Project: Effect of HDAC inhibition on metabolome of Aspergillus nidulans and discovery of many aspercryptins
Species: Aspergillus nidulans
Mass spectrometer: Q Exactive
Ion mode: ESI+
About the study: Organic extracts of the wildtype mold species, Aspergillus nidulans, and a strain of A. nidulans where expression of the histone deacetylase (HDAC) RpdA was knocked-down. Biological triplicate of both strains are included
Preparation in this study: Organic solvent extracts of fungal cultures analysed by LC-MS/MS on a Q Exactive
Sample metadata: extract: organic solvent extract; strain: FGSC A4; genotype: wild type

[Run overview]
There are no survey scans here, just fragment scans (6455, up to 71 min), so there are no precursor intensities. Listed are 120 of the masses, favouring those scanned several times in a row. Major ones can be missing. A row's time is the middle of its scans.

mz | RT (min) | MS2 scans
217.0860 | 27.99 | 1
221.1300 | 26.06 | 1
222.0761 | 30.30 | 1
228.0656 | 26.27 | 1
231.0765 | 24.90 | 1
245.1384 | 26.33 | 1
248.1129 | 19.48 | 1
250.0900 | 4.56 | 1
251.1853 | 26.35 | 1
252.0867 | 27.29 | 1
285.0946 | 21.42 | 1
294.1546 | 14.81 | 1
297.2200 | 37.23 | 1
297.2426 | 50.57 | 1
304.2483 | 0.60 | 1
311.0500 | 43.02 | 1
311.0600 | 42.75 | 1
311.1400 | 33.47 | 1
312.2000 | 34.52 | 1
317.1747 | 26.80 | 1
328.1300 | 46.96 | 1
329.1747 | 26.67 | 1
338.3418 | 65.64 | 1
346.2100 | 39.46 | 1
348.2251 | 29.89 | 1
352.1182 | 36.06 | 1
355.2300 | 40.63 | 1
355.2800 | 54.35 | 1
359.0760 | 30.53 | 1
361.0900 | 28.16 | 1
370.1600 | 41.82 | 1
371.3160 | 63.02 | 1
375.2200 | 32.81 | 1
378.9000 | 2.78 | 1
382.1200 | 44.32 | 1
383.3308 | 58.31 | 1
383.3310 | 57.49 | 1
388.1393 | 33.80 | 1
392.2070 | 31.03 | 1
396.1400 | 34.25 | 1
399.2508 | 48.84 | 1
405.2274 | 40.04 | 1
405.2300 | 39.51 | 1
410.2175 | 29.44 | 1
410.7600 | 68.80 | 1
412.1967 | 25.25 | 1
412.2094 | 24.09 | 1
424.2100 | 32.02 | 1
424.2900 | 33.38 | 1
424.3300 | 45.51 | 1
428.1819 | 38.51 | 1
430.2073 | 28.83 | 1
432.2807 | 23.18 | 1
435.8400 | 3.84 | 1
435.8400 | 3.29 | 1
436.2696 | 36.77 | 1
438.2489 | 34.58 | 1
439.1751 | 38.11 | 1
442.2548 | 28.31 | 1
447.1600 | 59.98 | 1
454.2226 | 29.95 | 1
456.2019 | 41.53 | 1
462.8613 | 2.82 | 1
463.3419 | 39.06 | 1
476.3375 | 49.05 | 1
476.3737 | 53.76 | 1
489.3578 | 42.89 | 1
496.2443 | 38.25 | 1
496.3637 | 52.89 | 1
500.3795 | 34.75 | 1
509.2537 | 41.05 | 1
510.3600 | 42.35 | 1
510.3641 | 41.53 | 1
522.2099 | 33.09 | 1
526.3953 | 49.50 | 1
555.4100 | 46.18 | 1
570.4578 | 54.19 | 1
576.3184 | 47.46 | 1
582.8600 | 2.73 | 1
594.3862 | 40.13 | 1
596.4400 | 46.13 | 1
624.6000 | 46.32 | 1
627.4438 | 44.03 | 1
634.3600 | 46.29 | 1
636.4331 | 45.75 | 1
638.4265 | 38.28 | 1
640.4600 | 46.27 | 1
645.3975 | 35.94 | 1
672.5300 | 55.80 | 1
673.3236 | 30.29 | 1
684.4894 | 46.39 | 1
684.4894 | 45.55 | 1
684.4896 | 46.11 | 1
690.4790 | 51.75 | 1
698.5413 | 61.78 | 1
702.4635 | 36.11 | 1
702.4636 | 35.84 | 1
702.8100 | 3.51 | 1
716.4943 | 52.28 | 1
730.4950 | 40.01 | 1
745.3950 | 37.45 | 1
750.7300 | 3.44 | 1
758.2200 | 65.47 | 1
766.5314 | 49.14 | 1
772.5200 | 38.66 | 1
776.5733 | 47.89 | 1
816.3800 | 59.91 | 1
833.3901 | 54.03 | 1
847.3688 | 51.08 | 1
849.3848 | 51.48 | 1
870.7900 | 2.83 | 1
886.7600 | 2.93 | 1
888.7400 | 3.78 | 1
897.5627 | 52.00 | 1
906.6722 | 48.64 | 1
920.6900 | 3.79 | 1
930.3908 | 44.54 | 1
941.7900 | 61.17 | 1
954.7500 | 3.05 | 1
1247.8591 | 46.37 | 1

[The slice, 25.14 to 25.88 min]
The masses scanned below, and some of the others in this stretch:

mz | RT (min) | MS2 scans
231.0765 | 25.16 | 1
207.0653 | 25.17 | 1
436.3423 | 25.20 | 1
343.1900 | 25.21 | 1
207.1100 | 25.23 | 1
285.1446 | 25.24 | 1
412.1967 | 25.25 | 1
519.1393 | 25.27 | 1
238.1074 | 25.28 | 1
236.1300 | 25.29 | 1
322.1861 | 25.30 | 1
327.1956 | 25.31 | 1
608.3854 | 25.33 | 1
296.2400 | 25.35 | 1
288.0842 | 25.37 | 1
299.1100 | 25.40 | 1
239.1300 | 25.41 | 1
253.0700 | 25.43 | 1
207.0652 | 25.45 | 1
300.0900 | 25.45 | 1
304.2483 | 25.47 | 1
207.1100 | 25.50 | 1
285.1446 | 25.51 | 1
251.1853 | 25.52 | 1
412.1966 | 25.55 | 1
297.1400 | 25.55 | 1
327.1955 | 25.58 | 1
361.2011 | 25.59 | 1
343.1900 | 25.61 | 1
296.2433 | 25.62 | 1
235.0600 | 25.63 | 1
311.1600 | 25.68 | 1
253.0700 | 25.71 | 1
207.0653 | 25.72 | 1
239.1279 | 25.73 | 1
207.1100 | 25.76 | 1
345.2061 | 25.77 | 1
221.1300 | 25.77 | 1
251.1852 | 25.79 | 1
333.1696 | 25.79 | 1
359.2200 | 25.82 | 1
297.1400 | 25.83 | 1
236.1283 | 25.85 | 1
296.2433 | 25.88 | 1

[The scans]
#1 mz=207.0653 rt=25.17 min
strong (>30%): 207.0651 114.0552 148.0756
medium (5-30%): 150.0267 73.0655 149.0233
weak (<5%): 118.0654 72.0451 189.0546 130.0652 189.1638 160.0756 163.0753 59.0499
Tentative composition C11H11O4+. The call may need more than this one scan. Some main peaks are unassigned, so the spectrum may be mixed.

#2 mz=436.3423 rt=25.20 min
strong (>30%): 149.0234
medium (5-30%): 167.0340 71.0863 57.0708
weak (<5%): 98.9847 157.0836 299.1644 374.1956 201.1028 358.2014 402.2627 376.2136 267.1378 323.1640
Likely formula C26H42O4 ([M+NH4]+, ion C26H46NO4+). Likely class: Benzene and substituted derivatives.
Annotated peaks: 167.0340 = C8H7O4+; 149.0234 = C8H5O3+; 71.0863 = C5H11+; 57.0708 = C4H9+
Structure candidates for C26H42O4 [M+NH4]+, most likely first: 11% Dinonyl phthalate, CCCCCCCCCOC(=O)c1ccccc1C(=O)OCCCCCCCCC; 5% Octyl decyl phthalate, CCCCCCCCCCOC(=O)c1ccccc1C(=O)OCCCCCCCC; 4% 1-O-heptyl 2-O-undecyl benzene-1,2-dicarboxylate, CCCCCCCCCCCOC(=O)c1ccccc1C(=O)OCCCCCCC; 3% bis(2-ethylheptyl) benzene-1,2-dicarboxylate, CCCCCC(CC)COC(=O)c1ccccc1C(=O)OCC(CC)CCCCC; 77% not listed

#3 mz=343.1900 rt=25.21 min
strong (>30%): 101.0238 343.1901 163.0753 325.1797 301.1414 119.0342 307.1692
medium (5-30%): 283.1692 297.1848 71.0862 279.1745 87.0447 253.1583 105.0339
Composition C21H27O4+; not identified further.
Annotated peaks: 343.1901 = C21H27O4+ precursor; 325.1797 = C21H25O3+ (H2O lost); 307.1692 = C21H23O2+ (2 H2O lost); 297.1848 = C20H25O2+ (CH2O2 lost); 283.1692 = C19H23O2+ (C2H4O2 lost); 279.1745 = C20H23O+ (CH2O2 + H2O lost); 253.1583 = C18H21O+ (C3H6O3 lost); 163.0753 = C10H11O2+ (C11H16O2 lost); 119.0342 = C4H7O4+; 105.0339 = C7H5O+; 101.0238 = C4H5O3+; 87.0447 = C4H7O2+; 71.0862 = C5H11+

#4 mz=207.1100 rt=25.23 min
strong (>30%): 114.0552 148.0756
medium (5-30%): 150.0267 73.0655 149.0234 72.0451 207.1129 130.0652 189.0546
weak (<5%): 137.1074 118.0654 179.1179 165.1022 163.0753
Likely formula C11H14N2O2 ([M+H]+, ion C11H15N2O2+).
Annotated peaks: 207.1129 = C11H15N2O2+ precursor; 179.1179 = C10H15N2O+ (CO lost); 165.1022 = C9H13N2O+ (C2H2O lost); 163.0753 = C10H11O2+ (CH4N2 lost); 148.0756 = C9H10NO+ (C2H5NO lost); 137.1074 = C8H13N2+ (C3H2O2 lost); 130.0652 = C9H8N+ (C2H7NO2 lost); 118.0654 = C8H8N+ (C3H7NO2 lost); 114.0552 = C5H8NO2+ (C6H7N lost); 73.0655 = C4H9O+ (C7H6N2O lost); 72.0451 = C3H6NO+ (C8H9NO lost)

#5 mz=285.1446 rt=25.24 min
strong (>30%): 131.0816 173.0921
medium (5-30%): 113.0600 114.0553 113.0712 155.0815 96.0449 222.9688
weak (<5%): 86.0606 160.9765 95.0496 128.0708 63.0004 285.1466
Tentative composition C13H21N2O5+.
Annotated peaks: 285.1466 = C13H21N2O5+ precursor; 173.0921 = C7H13N2O3+ (C6H8O2 lost); 155.0815 = C7H11N2O2+ (C6H10O3 lost); 131.0816 = C5H11N2O2+ (C8H10O3 lost); 114.0553 = C5H8NO2+ (C8H13NO3 lost); 113.0712 = C5H9N2O+ (C8H12O4 lost); 113.0600 = C6H9O2+ (C7H12N2O3 lost); 96.0449 = C5H6NO+ (C8H15NO4 lost); 86.0606 = C4H8NO+ (C9H13NO4 lost)

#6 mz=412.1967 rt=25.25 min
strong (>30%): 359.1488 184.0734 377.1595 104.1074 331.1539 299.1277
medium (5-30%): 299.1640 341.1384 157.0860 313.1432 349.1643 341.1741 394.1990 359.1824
Precursor loses H2O + NH3 to 377.1595. Tentative formulas, best first: C20H30NO8+ 0.86. Assuming C20H30NO8+: fragment formulas: 377.1595 C20H25O7+, 359.1488 C20H23O6+, 349.1643 C19H25O6+, 341.1384 C20H21O5+, 331.1539 C19H23O5+, 313.1432 C19H21O4+, 299.1640 C19H23O3+, 299.1277 C18H19O4+, 157.0860 C8H13O3+. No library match.

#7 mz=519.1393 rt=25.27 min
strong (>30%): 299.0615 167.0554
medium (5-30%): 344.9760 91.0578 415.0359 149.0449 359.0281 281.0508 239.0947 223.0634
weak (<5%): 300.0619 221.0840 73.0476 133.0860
Reads as siloxane background ion.

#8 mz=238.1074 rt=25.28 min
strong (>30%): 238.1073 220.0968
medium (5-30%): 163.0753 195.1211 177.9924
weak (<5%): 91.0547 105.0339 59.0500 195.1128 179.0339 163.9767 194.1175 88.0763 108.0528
Composition C12H16NO4+; not identified further.
Annotated peaks: 238.1073 = C12H16NO4+ precursor; 220.0968 = C12H14NO3+ (H2O lost); 194.1175 = C11H16NO2+ (CO2 lost); 179.0339 = C9H7O4+ (C3H9N lost); 163.0753 = C10H11O2+ (C2H5NO2 lost); 105.0339 = C7H5O+ (C5H11NO3 lost); 91.0547 = C7H7+ (C5H9NO4 lost); 88.0763 = C4H10NO+ (C8H6O3 lost); 59.0500 = C3H7O+ (C9H9NO3 lost)

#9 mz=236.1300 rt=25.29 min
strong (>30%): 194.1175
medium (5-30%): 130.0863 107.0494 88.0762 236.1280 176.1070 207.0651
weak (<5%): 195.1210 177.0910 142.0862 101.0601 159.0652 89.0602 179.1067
Likely formula C13H17NO3 ([M+H]+, ion C13H18NO3+).
Annotated peaks: 236.1280 = C13H18NO3+ precursor; 194.1175 = C11H16NO2+ (C2H2O lost); 176.1070 = C11H14NO+ (C2H4O2 lost); 130.0863 = C6H12NO2+ (C7H6O lost); 107.0494 = C7H7O+ (C6H11NO2 lost); 88.0762 = C4H10NO+ (C9H8O2 lost)

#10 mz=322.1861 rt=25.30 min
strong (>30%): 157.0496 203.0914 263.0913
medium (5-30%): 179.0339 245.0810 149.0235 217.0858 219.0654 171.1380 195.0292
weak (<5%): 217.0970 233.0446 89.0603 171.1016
Tentative composition C14H28NO7+.
Annotated peaks: 203.0914 = C9H15O5+ (C5H13NO2 lost); 171.1380 = C10H19O2+ (C4H9NO5 lost); 171.1016 = C9H15O3+ (C5H13NO4 lost); 157.0496 = C7H9O4+; 149.0235 = C8H5O3+; 89.0603 = C4H9O2+

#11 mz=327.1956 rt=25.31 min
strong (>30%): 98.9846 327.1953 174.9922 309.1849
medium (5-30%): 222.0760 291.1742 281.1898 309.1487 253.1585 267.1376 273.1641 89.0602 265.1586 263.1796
Tentative composition C21H27O3+.

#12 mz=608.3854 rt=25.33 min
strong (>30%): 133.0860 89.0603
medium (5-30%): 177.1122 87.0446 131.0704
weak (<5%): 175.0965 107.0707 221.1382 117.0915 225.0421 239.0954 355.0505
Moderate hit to HO-PEG13-OH, OCCOCCOCCOCCOCCOCCOCCOCCOCCOCCOCCOCCOCCO; C26H54O14 as [M+NH4]+. The formula is firmer than the structure.
Annotated peaks: 221.1382 = C10H21O5+; 177.1122 = C8H17O4+; 133.0860 = C6H13O3+; 117.0915 = C6H13O2+; 89.0603 = C4H9O2+; 87.0446 = C4H7O2+

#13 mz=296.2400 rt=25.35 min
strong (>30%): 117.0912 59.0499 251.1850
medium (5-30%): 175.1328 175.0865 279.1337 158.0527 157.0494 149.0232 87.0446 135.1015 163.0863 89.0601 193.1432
Low-mass fragments fit 89.0601 C4H9O2+, 87.0446 C4H7O2+, 59.0499 C3H7O+. No confident formula. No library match.

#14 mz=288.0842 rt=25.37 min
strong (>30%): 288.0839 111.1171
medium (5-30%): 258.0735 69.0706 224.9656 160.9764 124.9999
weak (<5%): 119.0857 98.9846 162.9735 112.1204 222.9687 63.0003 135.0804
Likely formula C13H15NO5 ([M+Na]+, ion C13H15NNaO5+).

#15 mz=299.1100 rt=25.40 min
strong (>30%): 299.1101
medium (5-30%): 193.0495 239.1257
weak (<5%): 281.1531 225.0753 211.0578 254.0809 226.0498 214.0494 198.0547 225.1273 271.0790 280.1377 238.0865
Composition C12H20NaO7+; not identified further. A better scan would help confirm this.

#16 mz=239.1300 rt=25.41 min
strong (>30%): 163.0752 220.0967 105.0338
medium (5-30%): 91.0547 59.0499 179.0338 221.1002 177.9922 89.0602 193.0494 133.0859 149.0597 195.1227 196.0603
Low-mass fragments fit 91.0547 C7H7+, 89.0602 C4H9O2+, 59.0499 C3H7O+. Possible markers: 91.0547 (benzyl or tropylium). No confident formula. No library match.

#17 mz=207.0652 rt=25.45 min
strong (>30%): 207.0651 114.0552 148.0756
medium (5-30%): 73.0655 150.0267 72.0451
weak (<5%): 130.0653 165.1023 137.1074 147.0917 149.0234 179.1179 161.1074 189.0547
Tentative composition C11H11O4+. The call may need more than this one scan. Some main peaks are unassigned, so the spectrum may be mixed.

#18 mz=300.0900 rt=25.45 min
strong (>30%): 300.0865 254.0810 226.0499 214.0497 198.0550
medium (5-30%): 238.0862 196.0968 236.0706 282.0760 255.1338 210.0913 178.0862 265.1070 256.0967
No confident formula. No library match.

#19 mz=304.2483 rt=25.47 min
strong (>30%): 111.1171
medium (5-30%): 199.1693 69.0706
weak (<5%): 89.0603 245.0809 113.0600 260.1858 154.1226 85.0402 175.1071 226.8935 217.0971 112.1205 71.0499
Likely 2,2,4-Trimethyl-1,3-pentadienol diisobutyrate, CC(C)C(=O)OCC(C)(C)C(OC(=O)C(C)C)C(C)C or a close isomer (C16H30O4, [M+NH4]+). Likely class: Carboxylic acids and derivatives.
Annotated peaks: 199.1693 = C12H23O2+ (C4H11NO2 lost); 111.1171 = C8H15+ (C8H19NO4 lost); 69.0706 = C5H9+
Structure candidates for C16H30O4 [M+NH4]+, most likely first: 43% 2,2,4-Trimethyl-1,3-pentadienol diisobutyrate, CC(C)C(=O)OCC(C)(C)C(OC(=O)C(C)C)C(C)C; 4% (3-butanoyloxy-2,2,4-trimethylpentyl) butanoate, CCCC(=O)OCC(C)(C)C(OC(=O)CCC)C(C)C; 53% not listed

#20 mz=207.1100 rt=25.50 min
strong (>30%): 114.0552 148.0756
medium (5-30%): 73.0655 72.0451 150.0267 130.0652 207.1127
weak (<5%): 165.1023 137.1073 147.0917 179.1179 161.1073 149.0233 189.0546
Likely formula C11H14N2O2 ([M+H]+, ion C11H15N2O2+).
Annotated peaks: 207.1127 = C11H15N2O2+ precursor; 148.0756 = C9H10NO+ (C2H5NO lost); 130.0652 = C9H8N+ (C2H7NO2 lost); 114.0552 = C5H8NO2+ (C6H7N lost); 73.0655 = C4H9O+ (C7H6N2O lost); 72.0451 = C3H6NO+ (C8H9NO lost)

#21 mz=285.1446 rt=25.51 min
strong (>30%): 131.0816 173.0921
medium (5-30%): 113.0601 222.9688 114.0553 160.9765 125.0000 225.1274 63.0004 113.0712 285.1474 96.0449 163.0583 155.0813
Tentative composition C13H21N2O5+.
Annotated peaks: 285.1474 = C13H21N2O5+ precursor; 173.0921 = C7H13N2O3+ (C6H8O2 lost); 155.0813 = C7H11N2O2+ (C6H10O3 lost); 131.0816 = C5H11N2O2+ (C8H10O3 lost); 114.0553 = C5H8NO2+ (C8H13NO3 lost); 113.0712 = C5H9N2O+ (C8H12O4 lost); 113.0601 = C6H9O2+ (C7H12N2O3 lost); 96.0449 = C5H6NO+ (C8H15NO4 lost)
Structure candidates for C13H22N2O6 [M+H-H2O]+, most likely first: 13% CC(=O)NC(CCCN(O)C(=O)C=C(C)CCO)C(=O)O; 87% not listed

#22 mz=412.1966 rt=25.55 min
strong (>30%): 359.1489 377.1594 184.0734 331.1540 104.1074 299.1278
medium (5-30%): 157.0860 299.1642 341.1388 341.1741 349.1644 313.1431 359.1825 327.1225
Precursor loses H2O + NH3 to 377.1594. Tentative formulas, best first: C20H30NO8+ 0.87. Assuming C20H30NO8+: assigned product ions: 377.1594 C20H25O7+, 359.1489 C20H23O6+, 349.1644 C19H25O6+, 341.1388 C20H21O5+, 331.1540 C19H23O5+, 327.1225 C19H19O5+, 313.1431 C19H21O4+, 299.1642 C19H23O3+, 299.1278 C18H19O4+, 157.0860 C8H13O3+. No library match.

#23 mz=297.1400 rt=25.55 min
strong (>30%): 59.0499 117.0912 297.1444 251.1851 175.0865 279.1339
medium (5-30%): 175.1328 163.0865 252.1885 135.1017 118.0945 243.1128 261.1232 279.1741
Low-mass fragments fit 59.0499 C3H7O+. No confident formula. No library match.

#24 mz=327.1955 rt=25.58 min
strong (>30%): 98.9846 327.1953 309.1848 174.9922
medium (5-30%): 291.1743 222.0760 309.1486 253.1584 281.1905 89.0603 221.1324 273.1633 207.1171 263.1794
Tentative composition C21H27O3+.

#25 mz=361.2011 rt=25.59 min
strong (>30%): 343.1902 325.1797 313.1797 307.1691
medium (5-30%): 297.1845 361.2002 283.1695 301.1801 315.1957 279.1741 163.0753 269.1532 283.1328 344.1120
Composition C21H29O5+; not identified further. Likely class: Steroids and steroid derivatives.
Annotated peaks: 361.2002 = C21H29O5+ precursor; 343.1902 = C21H27O4+ (H2O lost); 325.1797 = C21H25O3+ (2 H2O lost); 315.1957 = C20H27O3+ (CH2O2 lost); 313.1797 = C20H25O3+ (CH4O2 lost); 307.1691 = C21H23O2+ (3 H2O lost); 301.1801 = C19H25O3+ (C2H4O2 lost); 297.1845 = C20H25O2+ (CH2O2 + H2O lost); 283.1695 = C19H23O2+ (C2H6O3 lost); 283.1328 = C18H19O3+; 279.1741 = C20H23O+; 269.1532 = C18H21O2+ (C3H8O3 lost); 163.0753 = C10H11O2+ (C11H18O3 lost)

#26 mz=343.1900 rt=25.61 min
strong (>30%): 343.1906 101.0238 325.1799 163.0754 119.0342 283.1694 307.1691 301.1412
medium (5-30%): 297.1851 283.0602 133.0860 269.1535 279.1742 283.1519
Composition C21H27O4+; not identified further.
Annotated peaks: 343.1906 = C21H27O4+ precursor; 325.1799 = C21H25O3+ (H2O lost); 307.1691 = C21H23O2+ (2 H2O lost); 297.1851 = C20H25O2+ (CH2O2 lost); 283.1694 = C19H23O2+ (C2H4O2 lost); 279.1742 = C20H23O+ (CH2O2 + H2O lost); 269.1535 = C18H21O2+ (C3H6O2 lost); 163.0754 = C10H11O2+ (C11H16O2 lost); 119.0342 = C4H7O4+; 101.0238 = C4H5O3+

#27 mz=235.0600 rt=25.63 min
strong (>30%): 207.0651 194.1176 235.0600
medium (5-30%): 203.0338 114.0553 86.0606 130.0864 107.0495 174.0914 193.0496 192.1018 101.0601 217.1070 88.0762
Composition C12H11O5+; not identified further.

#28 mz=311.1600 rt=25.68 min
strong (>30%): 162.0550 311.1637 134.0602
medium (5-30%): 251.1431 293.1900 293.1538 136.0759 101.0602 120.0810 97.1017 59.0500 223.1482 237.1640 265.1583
Tentative composition C15H23N2O5+.
Annotated peaks: 311.1637 = C15H23N2O5+ precursor; 162.0550 = C9H8NO2+ (C6H15NO3 lost); 136.0759 = C8H10NO+ (C7H13NO4 lost); 134.0602 = C8H8NO+ (C7H15NO4 lost); 120.0810 = C8H10N+ (C7H13NO5 lost); 101.0602 = C5H9O2+; 97.1017 = C7H13+; 59.0500 = C3H7O+

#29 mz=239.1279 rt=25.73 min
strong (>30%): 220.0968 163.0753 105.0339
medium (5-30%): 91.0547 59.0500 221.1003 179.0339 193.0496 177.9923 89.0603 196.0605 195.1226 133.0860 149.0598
Likely formula C13H18O4 ([M+H]+, ion C13H19O4+). A better scan would help confirm this.
Annotated peaks: 163.0753 = C10H11O2+ (C3H8O2 lost); 149.0598 = C9H9O2+ (C4H10O2 lost); 133.0860 = C6H13O3+ (C7H6O lost); 105.0339 = C7H5O+ (C6H14O3 lost); 91.0547 = C7H7+ (C6H12O4 lost); 89.0603 = C4H9O2+ (C9H10O2 lost); 59.0500 = C3H7O+ (C10H12O3 lost)

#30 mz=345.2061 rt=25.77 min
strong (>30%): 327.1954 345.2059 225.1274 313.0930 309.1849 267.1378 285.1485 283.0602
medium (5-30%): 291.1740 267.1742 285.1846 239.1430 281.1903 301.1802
Composition C21H29O4+; not identified further. Likely class: Steroids and steroid derivatives.
Annotated peaks: 345.2059 = C21H29O4+ precursor; 327.1954 = C21H27O3+ (H2O lost); 309.1849 = C21H25O2+ (2 H2O lost); 301.1802 = C19H25O3+ (C2H4O lost); 291.1740 = C21H23O+ (3 H2O lost); 285.1846 = C19H25O2+ (C2H4O2 lost); 285.1485 = C18H21O3+ (C3H8O lost); 281.1903 = C20H25O+ (CH2O2 + H2O lost); 267.1742 = C19H23O+ (C2H6O3 lost); 267.1378 = C18H19O2+; 239.1430 = C17H19O+ (C4H10O3 lost); 225.1274 = C16H17O+ (C5H12O3 lost)

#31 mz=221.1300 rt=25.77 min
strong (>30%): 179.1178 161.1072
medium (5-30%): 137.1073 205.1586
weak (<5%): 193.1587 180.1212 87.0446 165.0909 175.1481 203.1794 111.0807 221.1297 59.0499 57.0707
Likely formula C12H16N2O2 ([M+H]+, ion C12H17N2O2+). Likely class: Benzene and substituted derivatives.
Annotated peaks: 221.1297 = C12H17N2O2+ precursor; 179.1178 = C10H15N2O+ (C2H2O lost); 161.1072 = C10H13N2+ (C2H4O2 lost); 137.1073 = C8H13N2+ (C4H4O2 lost)

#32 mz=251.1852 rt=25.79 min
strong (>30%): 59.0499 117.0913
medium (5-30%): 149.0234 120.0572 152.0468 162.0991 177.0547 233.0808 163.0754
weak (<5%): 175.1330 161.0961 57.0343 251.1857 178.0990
[M+H]+ of C12H26O5; best candidate, uncertain: Tetrapropylene glycol, CC(O)COC(C)COC(C)COC(C)CO. Likely class: Organooxygen compounds.
Annotated peaks: 251.1857 = C12H27O5+ precursor; 175.1330 = C9H19O3+ (C3H8O2 lost); 117.0913 = C6H13O2+ (C6H14O3 lost); 59.0499 = C3H7O+ (C9H20O4 lost)
Structure candidates for C12H26O5 [M+H]+, most likely first: 50% Tetrapropylene glycol, CC(O)COC(C)COC(C)COC(C)CO; 7% CC(O)COCC(C)OC(C)COCC(C)O; 6% 1-[2-[2-(2-hydroxypropoxy)propoxy]propoxy]propan-2-ol, CC(O)COCC(C)OCC(C)OCC(C)O; 4% 3-[3-[3-(3-hydroxypropoxy)propoxy]propoxy]propan-1-ol, OCCCOCCCOCCCOCCCO; 33% not listed

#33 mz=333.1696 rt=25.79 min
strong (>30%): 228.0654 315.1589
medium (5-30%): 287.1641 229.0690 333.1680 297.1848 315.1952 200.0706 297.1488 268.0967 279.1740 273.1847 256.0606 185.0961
Likely formula C19H24O5 ([M+H]+, ion C19H25O5+). Some main peaks are unassigned, so the spectrum may be mixed.

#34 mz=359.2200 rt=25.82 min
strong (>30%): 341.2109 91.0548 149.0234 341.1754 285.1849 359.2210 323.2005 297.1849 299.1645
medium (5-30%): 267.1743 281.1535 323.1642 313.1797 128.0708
Tentative composition C22H31O4+. The call may need more than this one scan.
Annotated peaks: 359.2210 = C22H31O4+ precursor; 341.2109 = C22H29O3+ (H2O lost); 323.2005 = C22H27O2+ (2 H2O lost); 313.1797 = C20H25O3+ (C2H6O lost); 299.1645 = C19H23O3+ (C3H8O lost); 297.1849 = C20H25O2+ (C2H6O2 lost); 285.1849 = C19H25O2+ (C3H6O2 lost); 281.1535 = C19H21O2+; 267.1743 = C19H23O+ (C3H8O3 lost); 149.0234 = C8H5O3+; 91.0548 = C7H7+

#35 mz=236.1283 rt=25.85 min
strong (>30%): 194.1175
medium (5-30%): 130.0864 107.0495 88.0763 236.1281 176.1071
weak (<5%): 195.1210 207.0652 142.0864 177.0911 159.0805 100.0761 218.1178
Likely formula C13H17NO3 ([M+H]+, ion C13H18NO3+).
Annotated peaks: 236.1281 = C13H18NO3+ precursor; 194.1175 = C11H16NO2+ (C2H2O lost); 176.1071 = C11H14NO+ (C2H4O2 lost); 130.0864 = C6H12NO2+ (C7H6O lost); 107.0495 = C7H7O+ (C6H11NO2 lost); 88.0763 = C4H10NO+ (C9H8O2 lost)

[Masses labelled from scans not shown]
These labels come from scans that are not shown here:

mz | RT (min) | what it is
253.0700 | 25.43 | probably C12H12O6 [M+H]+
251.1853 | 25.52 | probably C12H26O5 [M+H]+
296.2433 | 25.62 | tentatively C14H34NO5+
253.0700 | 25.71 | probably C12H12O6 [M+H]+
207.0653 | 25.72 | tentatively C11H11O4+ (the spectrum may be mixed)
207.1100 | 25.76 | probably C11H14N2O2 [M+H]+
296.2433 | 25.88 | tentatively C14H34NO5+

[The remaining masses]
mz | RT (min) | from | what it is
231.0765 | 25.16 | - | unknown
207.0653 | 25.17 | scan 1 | tentatively C11H11O4+ (the spectrum may be mixed)
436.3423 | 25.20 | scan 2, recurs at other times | probably C26H42O4 [M+NH4]+ (perhaps background, or a peak's tail)
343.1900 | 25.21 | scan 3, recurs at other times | C21H27O4+ (perhaps background, or a peak's tail)
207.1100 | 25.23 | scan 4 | probably C11H14N2O2 [M+H]+
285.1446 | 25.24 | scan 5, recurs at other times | tentatively C13H21N2O5+ (perhaps background, or a peak's tail)
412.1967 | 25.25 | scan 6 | unknown
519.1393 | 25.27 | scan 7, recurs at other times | probably a siloxane background ion (perhaps background, or a peak's tail)
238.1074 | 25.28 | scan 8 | C12H16NO4+
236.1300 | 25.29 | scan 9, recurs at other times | probably C13H17NO3 [M+H]+ (perhaps background, or a peak's tail)
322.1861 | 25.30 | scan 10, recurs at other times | tentatively C14H28NO7+ (perhaps background, or a peak's tail)
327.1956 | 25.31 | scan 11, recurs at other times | tentatively C21H27O3+ (perhaps background, or a peak's tail)
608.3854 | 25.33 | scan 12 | tentatively HO-PEG13-OH or an isomer, C26H54O14 [M+NH4]+, usually a lab contaminant
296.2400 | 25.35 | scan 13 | unknown
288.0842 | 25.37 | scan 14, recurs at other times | probably C13H15NO5 [M+Na]+ (perhaps background, or a peak's tail)
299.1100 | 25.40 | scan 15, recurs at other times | probably C12H20NaO7+ (perhaps background, or a peak's tail)
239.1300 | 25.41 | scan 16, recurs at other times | unknown (perhaps background, or a peak's tail)
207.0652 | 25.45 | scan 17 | tentatively C11H11O4+ (the spectrum may be mixed)
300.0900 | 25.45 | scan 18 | unknown
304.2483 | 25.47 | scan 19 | likely 2,2,4-Trimethyl-1,3-pentadienol diisobutyrate or an isomer, C16H30O4 [M+NH4]+, usually a lab contaminant
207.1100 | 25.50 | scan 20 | probably C11H14N2O2 [M+H]+
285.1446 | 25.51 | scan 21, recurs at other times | tentatively C13H21N2O5+ (perhaps background, or a peak's tail)
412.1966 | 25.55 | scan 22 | unknown
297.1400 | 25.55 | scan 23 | unknown
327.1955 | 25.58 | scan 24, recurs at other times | tentatively C21H27O3+ (perhaps background, or a peak's tail)
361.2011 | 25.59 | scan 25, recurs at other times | C21H29O5+ (perhaps background, or a peak's tail)
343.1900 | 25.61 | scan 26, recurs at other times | C21H27O4+ (perhaps background, or a peak's tail)
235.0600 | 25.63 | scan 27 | probably C12H11O5+
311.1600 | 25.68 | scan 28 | tentatively C15H23N2O5+
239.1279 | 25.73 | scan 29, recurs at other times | probably C13H18O4 [M+H]+ (perhaps background, or a peak's tail)
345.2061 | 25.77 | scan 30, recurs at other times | C21H29O4+ (perhaps background, or a peak's tail)
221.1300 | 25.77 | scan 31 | probably C12H16N2O2 [M+H]+
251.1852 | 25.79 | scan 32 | tentatively Tetrapropylene glycol, C12H26O5 [M+H]+, usually a lab contaminant
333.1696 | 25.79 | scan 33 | probably C19H24O5 [M+H]+ (the spectrum may be mixed)
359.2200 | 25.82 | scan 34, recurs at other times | tentatively C22H31O4+ (perhaps background, or a peak's tail)
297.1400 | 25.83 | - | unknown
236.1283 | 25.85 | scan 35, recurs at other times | probably C13H17NO3 [M+H]+ (perhaps background, or a peak's tail)